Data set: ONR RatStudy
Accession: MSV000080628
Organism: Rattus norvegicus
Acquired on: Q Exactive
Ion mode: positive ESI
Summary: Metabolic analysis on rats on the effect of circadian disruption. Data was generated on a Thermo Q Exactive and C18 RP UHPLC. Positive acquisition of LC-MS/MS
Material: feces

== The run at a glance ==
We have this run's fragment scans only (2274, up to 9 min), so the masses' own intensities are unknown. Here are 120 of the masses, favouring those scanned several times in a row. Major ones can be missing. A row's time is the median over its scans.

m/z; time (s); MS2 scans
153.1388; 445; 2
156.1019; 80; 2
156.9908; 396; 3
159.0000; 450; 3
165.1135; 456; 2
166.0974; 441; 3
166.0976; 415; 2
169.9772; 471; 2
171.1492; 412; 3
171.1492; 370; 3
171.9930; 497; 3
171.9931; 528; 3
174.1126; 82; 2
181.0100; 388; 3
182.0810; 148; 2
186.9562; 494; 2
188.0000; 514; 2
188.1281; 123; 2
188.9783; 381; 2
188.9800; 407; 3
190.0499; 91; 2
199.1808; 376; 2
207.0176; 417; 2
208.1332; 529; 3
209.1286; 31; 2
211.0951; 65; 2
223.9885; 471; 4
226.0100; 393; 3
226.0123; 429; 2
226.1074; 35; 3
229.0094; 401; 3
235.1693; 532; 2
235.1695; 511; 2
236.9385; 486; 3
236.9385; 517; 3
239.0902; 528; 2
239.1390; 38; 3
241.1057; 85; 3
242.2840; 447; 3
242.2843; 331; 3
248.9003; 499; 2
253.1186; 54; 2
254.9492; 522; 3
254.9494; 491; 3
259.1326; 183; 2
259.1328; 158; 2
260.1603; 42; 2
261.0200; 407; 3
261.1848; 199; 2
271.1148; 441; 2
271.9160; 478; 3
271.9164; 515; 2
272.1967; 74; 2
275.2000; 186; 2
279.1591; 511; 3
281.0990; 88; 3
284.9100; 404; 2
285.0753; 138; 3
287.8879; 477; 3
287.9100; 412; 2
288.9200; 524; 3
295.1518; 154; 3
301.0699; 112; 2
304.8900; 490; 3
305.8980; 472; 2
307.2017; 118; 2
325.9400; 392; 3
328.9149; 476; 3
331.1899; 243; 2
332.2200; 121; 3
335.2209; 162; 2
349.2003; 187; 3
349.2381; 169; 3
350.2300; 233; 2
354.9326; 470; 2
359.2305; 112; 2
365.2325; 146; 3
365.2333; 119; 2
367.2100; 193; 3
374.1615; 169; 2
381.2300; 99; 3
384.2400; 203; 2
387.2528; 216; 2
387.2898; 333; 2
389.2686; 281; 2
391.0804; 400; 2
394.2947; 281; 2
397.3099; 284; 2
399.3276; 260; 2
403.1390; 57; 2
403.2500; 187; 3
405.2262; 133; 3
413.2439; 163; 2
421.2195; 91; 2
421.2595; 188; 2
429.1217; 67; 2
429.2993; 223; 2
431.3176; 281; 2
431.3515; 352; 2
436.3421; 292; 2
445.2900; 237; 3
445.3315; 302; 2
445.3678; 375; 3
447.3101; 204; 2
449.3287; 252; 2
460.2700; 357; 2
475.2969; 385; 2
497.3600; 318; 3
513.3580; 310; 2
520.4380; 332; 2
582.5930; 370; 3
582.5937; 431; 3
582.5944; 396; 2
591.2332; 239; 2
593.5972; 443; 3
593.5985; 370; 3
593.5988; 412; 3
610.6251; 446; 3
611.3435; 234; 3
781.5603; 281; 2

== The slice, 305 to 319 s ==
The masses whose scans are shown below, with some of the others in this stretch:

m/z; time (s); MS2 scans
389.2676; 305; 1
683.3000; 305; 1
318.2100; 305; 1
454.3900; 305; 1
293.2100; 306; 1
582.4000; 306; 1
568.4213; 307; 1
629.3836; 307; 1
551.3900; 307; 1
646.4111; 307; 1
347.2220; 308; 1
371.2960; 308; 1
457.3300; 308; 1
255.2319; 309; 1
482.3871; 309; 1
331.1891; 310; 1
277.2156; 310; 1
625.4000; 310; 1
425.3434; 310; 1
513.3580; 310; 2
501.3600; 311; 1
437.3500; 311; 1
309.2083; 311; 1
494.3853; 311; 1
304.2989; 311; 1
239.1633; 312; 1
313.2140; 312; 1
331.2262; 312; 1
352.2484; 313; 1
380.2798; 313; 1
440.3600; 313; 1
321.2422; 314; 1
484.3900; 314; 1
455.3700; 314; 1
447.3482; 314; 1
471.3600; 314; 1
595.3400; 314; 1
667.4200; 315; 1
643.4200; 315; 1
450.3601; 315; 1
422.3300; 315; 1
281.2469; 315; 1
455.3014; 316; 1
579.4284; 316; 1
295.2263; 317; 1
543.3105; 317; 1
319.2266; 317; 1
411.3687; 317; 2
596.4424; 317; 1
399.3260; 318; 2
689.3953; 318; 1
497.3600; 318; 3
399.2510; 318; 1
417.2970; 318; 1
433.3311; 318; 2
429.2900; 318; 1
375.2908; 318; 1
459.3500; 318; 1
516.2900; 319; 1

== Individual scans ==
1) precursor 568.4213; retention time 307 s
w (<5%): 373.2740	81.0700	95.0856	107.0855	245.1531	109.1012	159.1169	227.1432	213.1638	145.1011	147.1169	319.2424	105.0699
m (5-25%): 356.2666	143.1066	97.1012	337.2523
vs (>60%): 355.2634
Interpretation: Likely formula C32H54O7 ([M+NH4]+, ion C32H58NO7+). Some main peaks are unassigned, so the spectrum may be mixed.

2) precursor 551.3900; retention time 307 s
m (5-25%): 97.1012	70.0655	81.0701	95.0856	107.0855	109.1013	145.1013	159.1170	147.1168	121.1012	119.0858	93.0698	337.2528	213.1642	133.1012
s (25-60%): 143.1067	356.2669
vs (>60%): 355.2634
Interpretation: Small ions: 159.1170 C12H15+, 147.1168 C11H15+, 145.1013 C11H13+, 119.0858 C9H11+, 109.1013 C8H13+, 107.0855 C8H11+, 97.1012 C7H13+, 95.0856 C7H11+, 93.0698 C7H9+, 81.0701 C6H9+, 70.0655 C4H8N+. Possible markers: 70.0655 (proline immonium).

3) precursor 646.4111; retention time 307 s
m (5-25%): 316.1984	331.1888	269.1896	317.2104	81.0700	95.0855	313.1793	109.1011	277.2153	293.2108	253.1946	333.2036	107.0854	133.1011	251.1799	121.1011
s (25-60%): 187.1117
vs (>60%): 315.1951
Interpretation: Ion formula probably C40H56NO6+. This ion alone may not settle the call. (p = 0.80).
Fragment ions:
- 81.0700: C6H9+
- 95.0855: C7H11+
- 107.0854: C8H11+
- 109.1011: C8H13+
- 187.1117: C13H15O+
- 251.1799: C19H23+
- 253.1946: C19H25+
- 269.1896: C19H25O+
- 277.2153: C18H29O2+
- 293.2108: C18H29O3+
- 313.1793: C20H25O3+
- 315.1951: C20H27O3+
- 317.2104: C20H29O3+
- 331.1888: C20H27O4+

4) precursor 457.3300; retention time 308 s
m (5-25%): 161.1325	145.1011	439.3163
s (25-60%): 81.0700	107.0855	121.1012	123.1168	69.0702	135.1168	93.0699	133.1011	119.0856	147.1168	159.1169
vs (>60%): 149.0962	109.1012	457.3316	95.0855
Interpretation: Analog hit: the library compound | CC(=CCCC(C)C1CCC2(C)C3=CCC4C(C)(C)C(=O)CCC4(C)C3CCC12C)C(=O)O | [M+H]+ | delta +1.9793 | +O -CH2. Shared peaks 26, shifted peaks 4. Formula C29H44O4, [M+H]+. The scaffold is a hypothesis.
Fragment ions:
- 69.0702: C5H9+
- 81.0700: C6H9+
- 93.0699: C7H9+
- 95.0855: C7H11+
- 107.0855: C8H11+
- 109.1012: C8H13+
- 119.0856: C9H11+
- 123.1168: C9H15+
- 135.1168: C10H15+
- 145.1011: C11H13+
- 147.1168: C11H15+
- 149.0962: C10H13O+
- 159.1169: C12H15+
- 161.1325: C12H17+
- 457.3316: C29H45O4+ (precursor)

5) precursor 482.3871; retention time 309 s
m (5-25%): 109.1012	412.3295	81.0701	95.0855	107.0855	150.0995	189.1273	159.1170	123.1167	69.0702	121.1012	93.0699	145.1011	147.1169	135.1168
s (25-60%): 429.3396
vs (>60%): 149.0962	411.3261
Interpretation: Small ions: 159.1170 C12H15+, 147.1169 C11H15+, 145.1011 C11H13+, 135.1168 C10H15+, 123.1167 C9H15+, 109.1012 C8H13+, 107.0855 C8H11+, 95.0855 C7H11+, 93.0699 C7H9+, 81.0701 C6H9+, 69.0702 C5H9+.

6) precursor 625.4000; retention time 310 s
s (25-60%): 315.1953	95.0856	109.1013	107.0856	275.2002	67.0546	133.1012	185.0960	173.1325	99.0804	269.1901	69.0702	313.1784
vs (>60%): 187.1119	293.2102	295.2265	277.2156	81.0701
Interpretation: Small ions: 173.1325 C13H17+, 109.1013 C8H13+, 107.0856 C8H11+, 95.0856 C7H11+, 81.0701 C6H9+, 69.0702 C5H9+, 67.0546 C5H7+.

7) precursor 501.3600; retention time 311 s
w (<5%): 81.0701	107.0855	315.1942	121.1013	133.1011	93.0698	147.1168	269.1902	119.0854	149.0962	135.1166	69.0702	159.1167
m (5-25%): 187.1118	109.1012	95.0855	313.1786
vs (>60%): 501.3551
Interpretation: Ion formula probably C31H49O5+. A better scan would help confirm this. (p = 0.71).
Fragment ions:
- 69.0702: C5H9+
- 81.0701: C6H9+
- 93.0698: C7H9+
- 95.0855: C7H11+
- 107.0855: C8H11+
- 109.1012: C8H13+
- 119.0854: C9H11+
- 135.1166: C10H15+
- 147.1168: C11H15+
- 149.0962: C10H13O+
- 159.1167: C12H15+
- 187.1118: C13H15O+
- 269.1902: C19H25O+
- 313.1786: C20H25O3+
- 315.1942: C20H27O3+
- 501.3551: C31H49O5+ (precursor)

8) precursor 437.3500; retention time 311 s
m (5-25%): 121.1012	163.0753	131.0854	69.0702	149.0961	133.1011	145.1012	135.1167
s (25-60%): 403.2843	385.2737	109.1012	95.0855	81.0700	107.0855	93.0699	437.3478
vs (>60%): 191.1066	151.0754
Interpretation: Likely formula C23H48O7 ([M+H]+, ion C23H49O7+). A better scan would help confirm this. (p = 0.76).
Candidates for C23H48O7 [M+H]+, with the chance of each:
- CCCCCCCCCCCOCCOCCOCCOCCOCCOCCO (0.42)
- other (0.58)
Fragment ions:
- 69.0702: C5H9+
- 81.0700: C6H9+
- 93.0699: C7H9+
- 95.0855: C7H11+
- 107.0855: C8H11+
- 109.1012: C8H13+
- 131.0854: C10H11+
- 135.1167: C10H15+
- 145.1012: C11H13+
- 149.0961: C10H13O+
- 151.0754: C9H11O2+
- 163.0753: C10H11O2+
- 191.1066: C12H15O2+
- 437.3478: C23H49O7+ (precursor)

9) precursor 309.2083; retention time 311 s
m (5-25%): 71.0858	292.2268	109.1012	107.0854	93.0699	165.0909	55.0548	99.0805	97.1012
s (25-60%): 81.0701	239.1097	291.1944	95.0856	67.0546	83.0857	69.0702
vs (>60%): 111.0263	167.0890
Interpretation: Small ions: 109.1012 C8H13+, 107.0854 C8H11+, 97.1012 C7H13+, 95.0856 C7H11+, 93.0699 C7H9+, 83.0857 C6H11+, 81.0701 C6H9+, 71.0858 C5H11+, 69.0702 C5H9+, 67.0546 C5H7+, 55.0548 C4H7+.

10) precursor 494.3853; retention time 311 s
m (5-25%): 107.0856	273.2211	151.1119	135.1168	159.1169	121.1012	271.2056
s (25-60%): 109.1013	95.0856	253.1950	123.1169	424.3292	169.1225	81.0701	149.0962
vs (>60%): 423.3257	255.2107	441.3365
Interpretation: Likely formula C29H48O5 ([M+NH4]+, ion C29H52NO5+). (p = 0.84).
Candidates for C29H48O5 [M+NH4]+, with the chance of each:
- CC(C)C1CC(=O)OC(C(C)C2CCC3C4C(O)C(O)C5CC(O)CCC5(C)C4CCC23C)C1 (0.10)
- other (0.90)
Fragment ions:
- 81.0701: C6H9+
- 95.0856: C7H11+
- 107.0856: C8H11+
- 109.1013: C8H13+
- 123.1169: C9H15+
- 135.1168: C10H15+
- 149.0962: C10H13O+
- 151.1119: C10H15O+
- 159.1169: C12H15+
- 169.1225: C10H17O2+
- 253.1950: C19H25+
- 255.2107: C19H27+
- 271.2056: C19H27O+
- 273.2211: C19H29O+
- 423.3257: C29H43O2+
- 441.3365: C29H45O3+

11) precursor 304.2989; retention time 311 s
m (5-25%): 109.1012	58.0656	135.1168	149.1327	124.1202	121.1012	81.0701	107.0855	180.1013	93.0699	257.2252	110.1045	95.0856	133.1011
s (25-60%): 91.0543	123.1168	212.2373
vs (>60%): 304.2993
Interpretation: Ion formula probably C21H38N+. (p = 0.86).
Candidates, with the chance of each:
- Benzododecinium, CCCCCCCCCCCC[N+](C)(C)Cc1ccccc1 as [M]+ (0.11)
- CCC1CCC2C3CCC4CC(N)CCC4(C)C3CCC12C as [M+H]+ (0.04)
- other (0.85)
Fragment ions:
- 58.0656: C3H8N+
- 81.0701: C6H9+
- 91.0543: C7H7+
- 93.0699: C7H9+
- 95.0856: C7H11+
- 107.0855: C8H11+
- 109.1012: C8H13+
- 123.1168: C9H15+
- 135.1168: C10H15+
- 149.1327: C11H17+
- 212.2373: C14H30N+
- 304.2993: C21H38N+ (precursor)

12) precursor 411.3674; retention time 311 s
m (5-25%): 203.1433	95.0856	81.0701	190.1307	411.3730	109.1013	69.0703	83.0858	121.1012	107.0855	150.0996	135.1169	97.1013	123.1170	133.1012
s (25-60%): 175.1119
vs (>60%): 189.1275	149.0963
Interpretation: Small ions: 135.1169 C10H15+, 123.1170 C9H15+, 109.1013 C8H13+, 107.0855 C8H11+, 97.1013 C7H13+, 95.0856 C7H11+, 83.0858 C6H11+, 81.0701 C6H9+, 69.0703 C5H9+.

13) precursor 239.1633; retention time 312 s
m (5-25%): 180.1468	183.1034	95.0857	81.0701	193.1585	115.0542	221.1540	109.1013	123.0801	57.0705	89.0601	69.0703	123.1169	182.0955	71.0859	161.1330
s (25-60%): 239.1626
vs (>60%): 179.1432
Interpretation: Tentatively 3,4-Dimethyl-5-pentyl-2-furanpropanoic acid, CCCCCc1oc(CCC(=O)O)c(C)c1C (C14H22O3, [M+H]+). (p = 0.52).
Candidates for C14H22O3 [M+H]+, with the chance of each:
- 3,4-Dimethyl-5-pentyl-2-furanpropanoic acid, CCCCCc1oc(CCC(=O)O)c(C)c1C (0.52)
- other (0.48)
Fragment ions:
- 57.0705: C4H9+
- 69.0703: C5H9+
- 71.0859: C5H11+
- 81.0701: C6H9+
- 95.0857: C7H11+
- 109.1013: C8H13+
- 115.0542: C9H7+
- 123.0801: C8H11O+
- 123.1169: C9H15+
- 161.1330: C12H17+
- 179.1432: C12H19O+
- 193.1585: C13H21O+
- 221.1540: C14H21O2+
- 239.1626: C14H23O3+ (precursor)

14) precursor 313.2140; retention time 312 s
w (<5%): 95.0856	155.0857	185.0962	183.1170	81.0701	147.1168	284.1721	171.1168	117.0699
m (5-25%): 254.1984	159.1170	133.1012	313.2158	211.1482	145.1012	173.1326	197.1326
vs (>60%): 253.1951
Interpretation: Tentatively COC(=O)C1(C)CCCC2(C)c3ccc(C(C)C)cc3C(O)CC12 or a related isomer (C21H30O3, [M+H-H2O]+). (p = 0.51). Class: Prenol lipids.
Candidates for C21H30O3 [M+H-H2O]+, with the chance of each:
- COC(=O)C1(C)CCCC2(C)c3ccc(C(C)C)cc3C(O)CC12 (0.28)
- other (0.72)
Fragment ions:
- 95.0856: C7H11+
- 145.1012: C11H13+
- 159.1170: C12H15+
- 173.1326: C13H17+
- 197.1326: C15H17+
- 211.1482: C16H19+
- 253.1951: C19H25+
- 313.2158: C21H29O2+ (precursor)

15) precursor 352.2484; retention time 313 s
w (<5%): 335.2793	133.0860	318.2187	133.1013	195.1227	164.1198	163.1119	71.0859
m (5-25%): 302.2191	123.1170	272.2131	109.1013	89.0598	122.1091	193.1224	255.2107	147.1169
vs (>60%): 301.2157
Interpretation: Ion formula probably C20H34NO4+.

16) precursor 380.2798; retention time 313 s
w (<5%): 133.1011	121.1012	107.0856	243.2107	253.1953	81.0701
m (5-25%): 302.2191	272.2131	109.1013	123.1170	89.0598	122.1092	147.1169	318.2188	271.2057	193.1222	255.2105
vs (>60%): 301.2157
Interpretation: Likely formula C22H34O4 ([M+NH4]+, ion C22H38NO4+). (p = 0.82).
Fragment ions:
- 107.0856: C8H11+
- 109.1013: C8H13+
- 123.1170: C9H15+
- 147.1169: C11H15+
- 193.1222: C12H17O2+
- 243.2107: C18H27+
- 253.1953: C19H25+
- 255.2105: C19H27+
- 271.2057: C19H27O+
- 272.2131: C19H28O+•
- 301.2157: C20H29O2+

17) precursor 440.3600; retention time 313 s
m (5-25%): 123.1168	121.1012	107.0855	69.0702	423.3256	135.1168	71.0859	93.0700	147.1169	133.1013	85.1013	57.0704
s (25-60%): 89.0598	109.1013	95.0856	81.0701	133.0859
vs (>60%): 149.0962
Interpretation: Likely formula C22H46O7 ([M+NH4]+, ion C22H50NO7+). (p = 0.90). Class: Organooxygen compounds. A better scan would help confirm this.
Candidates for C22H46O7 [M+NH4]+, with the chance of each:
- CCCCCCCCCCOCCOCCOCCOCCOCCOCCO (0.41)
- CC(C)CCCCCCCOCCOCCOCCOCCOCCOCCO (0.05)
- other (0.54)
Fragment ions:
- 57.0704: C4H9+
- 69.0702: C5H9+
- 71.0859: C5H11+
- 81.0701: C6H9+
- 85.1013: C6H13+
- 89.0598: C4H9O2+
- 93.0700: C7H9+
- 95.0856: C7H11+
- 107.0855: C8H11+
- 109.1013: C8H13+
- 123.1168: C9H15+
- 135.1168: C10H15+
- 147.1169: C11H15+
- 149.0962: C10H13O+

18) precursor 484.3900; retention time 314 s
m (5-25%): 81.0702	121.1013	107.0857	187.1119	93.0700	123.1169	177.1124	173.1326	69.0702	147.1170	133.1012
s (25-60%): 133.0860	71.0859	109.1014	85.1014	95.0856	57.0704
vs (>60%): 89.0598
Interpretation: Small ions: 173.1326 C13H17+, 147.1170 C11H15+, 123.1169 C9H15+, 109.1014 C8H13+, 107.0857 C8H11+, 95.0856 C7H11+, 93.0700 C7H9+, 89.0598 C4H9O2+, 85.1014 C6H13+, 81.0702 C6H9+, 71.0859 C5H11+, 69.0702 C5H9+, 57.0704 C4H9+. Possible markers: 89.0598 (polyethylene glycol unit).

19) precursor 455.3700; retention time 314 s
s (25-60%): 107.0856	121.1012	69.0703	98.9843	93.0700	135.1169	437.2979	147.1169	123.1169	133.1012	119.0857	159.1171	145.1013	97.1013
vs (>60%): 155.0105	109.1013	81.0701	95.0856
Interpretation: Small ions: 159.1171 C12H15+, 147.1169 C11H15+, 145.1013 C11H13+, 135.1169 C10H15+, 123.1169 C9H15+, 119.0857 C9H11+, 109.1013 C8H13+, 107.0856 C8H11+, 97.1013 C7H13+, 95.0856 C7H11+, 93.0700 C7H9+, 81.0701 C6H9+, 69.0703 C5H9+.

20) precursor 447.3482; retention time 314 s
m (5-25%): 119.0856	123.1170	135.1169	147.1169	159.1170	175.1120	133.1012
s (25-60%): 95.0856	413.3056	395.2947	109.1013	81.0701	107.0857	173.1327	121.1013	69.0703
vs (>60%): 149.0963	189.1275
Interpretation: Ion formula probably C28H47O4+. (p = 0.74).
Fragment ions:
- 69.0703: C5H9+
- 81.0701: C6H9+
- 95.0856: C7H11+
- 107.0857: C8H11+
- 109.1013: C8H13+
- 119.0856: C9H11+
- 123.1170: C9H15+
- 135.1169: C10H15+
- 147.1169: C11H15+
- 149.0963: C10H13O+
- 159.1170: C12H15+
- 173.1327: C13H17+
- 175.1120: C12H15O+
- 189.1275: C13H17O+
- 395.2947: C27H39O2+
- 413.3056: C27H41O3+

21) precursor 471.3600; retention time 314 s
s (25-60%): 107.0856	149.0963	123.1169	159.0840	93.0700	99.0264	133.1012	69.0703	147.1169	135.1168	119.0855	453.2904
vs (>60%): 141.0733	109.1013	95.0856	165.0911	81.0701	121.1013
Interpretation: Small ions: 147.1169 C11H15+, 135.1168 C10H15+, 123.1169 C9H15+, 119.0855 C9H11+, 109.1013 C8H13+, 107.0856 C8H11+, 95.0856 C7H11+, 93.0700 C7H9+, 81.0701 C6H9+, 69.0703 C5H9+. Tentative formulas, best first: C26H51N2O3S+ 0.14.

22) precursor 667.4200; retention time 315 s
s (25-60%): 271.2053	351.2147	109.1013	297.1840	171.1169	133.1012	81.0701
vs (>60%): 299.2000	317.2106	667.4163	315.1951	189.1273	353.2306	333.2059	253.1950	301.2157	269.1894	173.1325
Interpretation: Small ions: 173.1325 C13H17+, 171.1169 C13H15+, 109.1013 C8H13+, 81.0701 C6H9+. Tentative formulas, best first: C40H59O8+ 0.18.

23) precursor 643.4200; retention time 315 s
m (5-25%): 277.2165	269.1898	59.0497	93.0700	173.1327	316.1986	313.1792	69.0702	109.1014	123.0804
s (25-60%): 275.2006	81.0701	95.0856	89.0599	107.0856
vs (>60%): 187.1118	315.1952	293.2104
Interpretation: Small ions: 173.1327 C13H17+, 109.1014 C8H13+, 107.0856 C8H11+, 95.0856 C7H11+, 93.0700 C7H9+, 89.0599 C4H9O2+, 81.0701 C6H9+, 69.0702 C5H9+, 59.0497 C3H7O+. Possible markers: 89.0599 (polyethylene glycol unit). Tentative formulas, best first: C38H59O8+ 0.29.

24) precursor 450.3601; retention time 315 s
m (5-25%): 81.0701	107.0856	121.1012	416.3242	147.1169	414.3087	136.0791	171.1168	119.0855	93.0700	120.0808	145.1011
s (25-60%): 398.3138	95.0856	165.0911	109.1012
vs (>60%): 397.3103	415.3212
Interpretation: Likely formula C27H44O4 ([M+NH4]+, ion C27H48NO4+). (p = 0.87).
Candidates for C27H44O4 [M+NH4]+, with the chance of each:
- 3beta,7alpha-Dihydroxy-5-cholestenoate, CC(CCCC(C)C1CCC2C3C(O)C=C4CC(O)CCC4(C)C3CCC12C)C(=O)O (0.17)
- CC(CCCC(C)C1CCC2C3=CCC4CC(O)CCC4(C)C3CC(O)C21C)C(=O)O (in silico) (0.03)
- other (0.80)
Fragment ions:
- 81.0701: C6H9+
- 93.0700: C7H9+
- 95.0856: C7H11+
- 107.0856: C8H11+
- 109.1012: C8H13+
- 119.0855: C9H11+
- 145.1011: C11H13+
- 147.1169: C11H15+
- 165.0911: C10H13O2+
- 171.1168: C13H15+
- 397.3103: C27H41O2+
- 415.3212: C27H43O3+

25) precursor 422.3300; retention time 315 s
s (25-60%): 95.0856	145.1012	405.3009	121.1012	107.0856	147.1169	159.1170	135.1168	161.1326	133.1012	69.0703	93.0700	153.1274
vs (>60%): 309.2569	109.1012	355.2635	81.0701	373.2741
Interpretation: Likely methyl (3alpha)-3-hydroxy-12-oxocholan-24-oate, COC(=O)CCC(C)C1CCC2C3CCC4CC(O)CCC4(C)C3CC(=O)C12C or a close isomer (C25H40O4, [M+NH4]+). (p = 0.87). Class: Steroids and steroid derivatives.
Candidates for C25H40O4 [M+NH4]+, with the chance of each:
- methyl (3alpha)-3-hydroxy-12-oxocholan-24-oate, COC(=O)CCC(C)C1CCC2C3CCC4CC(O)CCC4(C)C3CC(=O)C12C (0.34)
- COC1CCC2(C)C(CCC3C2CC(=O)C2(C)C(C(C)CCC(=O)O)CCC32)C1 (0.09)
- COC(=O)CCC(C)C1CCC2C3CCC4CCCCC4(C)C3C(O)C(=O)C12C (0.03)
- other (0.54)
Fragment ions:
- 69.0703: C5H9+
- 81.0701: C6H9+
- 93.0700: C7H9+
- 95.0856: C7H11+
- 107.0856: C8H11+
- 109.1012: C8H13+
- 135.1168: C10H15+
- 145.1012: C11H13+
- 147.1169: C11H15+
- 153.1274: C10H17O+
- 159.1170: C12H15+
- 161.1326: C12H17+
- 309.2569: C23H33+
- 355.2635: C24H35O2+
- 373.2741: C24H37O3+
- 405.3009: C25H41O4+

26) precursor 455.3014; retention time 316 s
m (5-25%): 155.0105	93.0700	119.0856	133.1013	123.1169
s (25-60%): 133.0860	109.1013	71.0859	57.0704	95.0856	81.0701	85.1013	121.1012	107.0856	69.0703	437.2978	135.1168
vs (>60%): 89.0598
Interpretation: Small ions: 135.1168 C10H15+, 123.1169 C9H15+, 119.0856 C9H11+, 109.1013 C8H13+, 107.0856 C8H11+, 95.0856 C7H11+, 93.0700 C7H9+, 89.0598 C4H9O2+, 85.1013 C6H13+, 81.0701 C6H9+, 71.0859 C5H11+, 69.0703 C5H9+, 57.0704 C4H9+. Possible markers: 89.0598 (polyethylene glycol unit). Tentative formulas, best first: C25H43O7+ 0.35.

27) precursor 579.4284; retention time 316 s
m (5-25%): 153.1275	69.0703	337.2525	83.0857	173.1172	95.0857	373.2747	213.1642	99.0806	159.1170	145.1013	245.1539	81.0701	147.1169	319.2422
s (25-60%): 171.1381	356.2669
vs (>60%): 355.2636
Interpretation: Small ions: 159.1170 C12H15+, 147.1169 C11H15+, 145.1013 C11H13+, 95.0857 C7H11+, 83.0857 C6H11+, 81.0701 C6H9+, 69.0703 C5H9+.

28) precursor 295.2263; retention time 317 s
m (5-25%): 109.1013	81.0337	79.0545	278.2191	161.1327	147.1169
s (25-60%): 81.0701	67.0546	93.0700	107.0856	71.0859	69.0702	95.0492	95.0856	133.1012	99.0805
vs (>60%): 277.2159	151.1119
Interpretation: Likely formula C18H30O3 ([M+H]+, ion C18H31O3+). (p = 0.99). Class: Fatty Acyls.
Fragment ions:
- 67.0546: C5H7+
- 69.0702: C5H9+
- 71.0859: C5H11+
- 79.0545: C6H7+
- 81.0337: C5H5O+
- 81.0701: C6H9+
- 93.0700: C7H9+
- 95.0492: C6H7O+
- 95.0856: C7H11+
- 99.0805: C6H11O+
- 107.0856: C8H11+
- 109.1013: C8H13+
- 147.1169: C11H15+
- 151.1119: C10H15O+
- 161.1327: C12H17+
- 277.2159: C18H29O2+

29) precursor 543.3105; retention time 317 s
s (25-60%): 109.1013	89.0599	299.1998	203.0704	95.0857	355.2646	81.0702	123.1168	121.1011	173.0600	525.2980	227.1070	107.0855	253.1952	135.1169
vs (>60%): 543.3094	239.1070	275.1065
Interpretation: Precursor loses H2O to 525.2980. Small ions: 135.1169 C10H15+, 123.1168 C9H15+, 109.1013 C8H13+, 107.0855 C8H11+, 95.0857 C7H11+, 89.0599 C4H9O2+, 81.0702 C6H9+. Possible markers: 89.0599 (polyethylene glycol unit).

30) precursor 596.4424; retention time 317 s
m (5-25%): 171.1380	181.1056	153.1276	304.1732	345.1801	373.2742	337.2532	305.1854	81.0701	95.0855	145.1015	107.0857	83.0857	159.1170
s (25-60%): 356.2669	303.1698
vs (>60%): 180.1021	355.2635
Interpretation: Small ions: 159.1170 C12H15+, 145.1015 C11H13+, 107.0857 C8H11+, 95.0855 C7H11+, 83.0857 C6H11+, 81.0701 C6H9+. Tentative formulas, best first: C36H58N3O4+ 0.09.

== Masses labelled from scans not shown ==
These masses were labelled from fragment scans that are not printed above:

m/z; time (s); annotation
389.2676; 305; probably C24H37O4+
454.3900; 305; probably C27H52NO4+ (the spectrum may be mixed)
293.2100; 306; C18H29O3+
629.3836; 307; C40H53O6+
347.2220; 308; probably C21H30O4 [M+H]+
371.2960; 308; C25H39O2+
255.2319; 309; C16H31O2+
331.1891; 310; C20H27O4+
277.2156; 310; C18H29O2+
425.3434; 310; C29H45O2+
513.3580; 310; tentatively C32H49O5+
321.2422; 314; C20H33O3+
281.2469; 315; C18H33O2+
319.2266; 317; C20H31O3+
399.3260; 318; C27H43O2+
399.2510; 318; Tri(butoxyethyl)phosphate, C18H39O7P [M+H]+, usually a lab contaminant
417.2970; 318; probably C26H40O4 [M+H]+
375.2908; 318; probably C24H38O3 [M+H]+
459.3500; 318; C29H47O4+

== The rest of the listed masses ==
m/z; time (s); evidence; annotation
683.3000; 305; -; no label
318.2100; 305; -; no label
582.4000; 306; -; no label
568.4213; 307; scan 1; probably C32H54O7 [M+NH4]+ (the spectrum may be mixed)
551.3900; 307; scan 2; no label
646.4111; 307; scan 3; tentatively C40H56NO6+
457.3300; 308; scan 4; probably C29H44O4 [M+H]+
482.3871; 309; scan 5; no label
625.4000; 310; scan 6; no label
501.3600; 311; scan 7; tentatively C31H49O5+
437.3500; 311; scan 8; probably C23H48O7 [M+H]+
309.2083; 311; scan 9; no label
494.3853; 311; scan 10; probably C29H48O5 [M+NH4]+
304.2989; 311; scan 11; tentatively C21H38N+
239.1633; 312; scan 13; tentatively 3,4-Dimethyl-5-pentyl-2-furanpropanoic acid, C14H22O3 [M+H]+
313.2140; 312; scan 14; tentatively COC(=O)C1(C)CCCC2(C)c3ccc(C(C)C)cc3C(O)CC12 or an isomer, C21H30O3 [M+H-H2O]+
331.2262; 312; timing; probably [M+H]+ of the molecule that gives 313.2140 (tentatively COC(=O)C1(C)CCCC2(C)c3ccc(C(C)C)cc3C(O)CC12 or an isomer)
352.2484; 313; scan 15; tentatively C20H34NO4+
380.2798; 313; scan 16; probably C22H34O4 [M+NH4]+
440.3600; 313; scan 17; probably C22H46O7 [M+NH4]+
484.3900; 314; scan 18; no label
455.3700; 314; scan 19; no label
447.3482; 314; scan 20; tentatively C28H47O4+
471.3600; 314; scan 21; no label
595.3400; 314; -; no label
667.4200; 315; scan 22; no label
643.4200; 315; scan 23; no label
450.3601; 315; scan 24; probably C27H44O4 [M+NH4]+
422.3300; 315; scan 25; likely methyl (3alpha)-3-hydroxy-12-oxocholan-24-oate or an isomer, C25H40O4 [M+NH4]+
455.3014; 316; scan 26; no label
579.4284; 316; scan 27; no label
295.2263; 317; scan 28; probably C18H30O3 [M+H]+
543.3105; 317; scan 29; no label
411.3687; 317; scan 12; no label
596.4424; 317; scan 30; no label
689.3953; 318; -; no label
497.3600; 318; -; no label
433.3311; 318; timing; probably [M+H]+ of the molecule that gives 450.3601 (C27H44O4)
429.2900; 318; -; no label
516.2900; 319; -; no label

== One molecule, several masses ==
- At 312 s, 2 masses probably come from one molecule, tentatively COC(=O)C1(C)CCCC2(C)c3ccc(C(C)C)cc3C(O)CC12 or an isomer (C21H30O3): 313.2140 [M+H-H2O]+ and 331.2262 [M+H]+.
- At 315 s, 2 masses probably come from one molecule, C27H44O4: 450.3601 [M+NH4]+ and 433.3311 [M+H]+.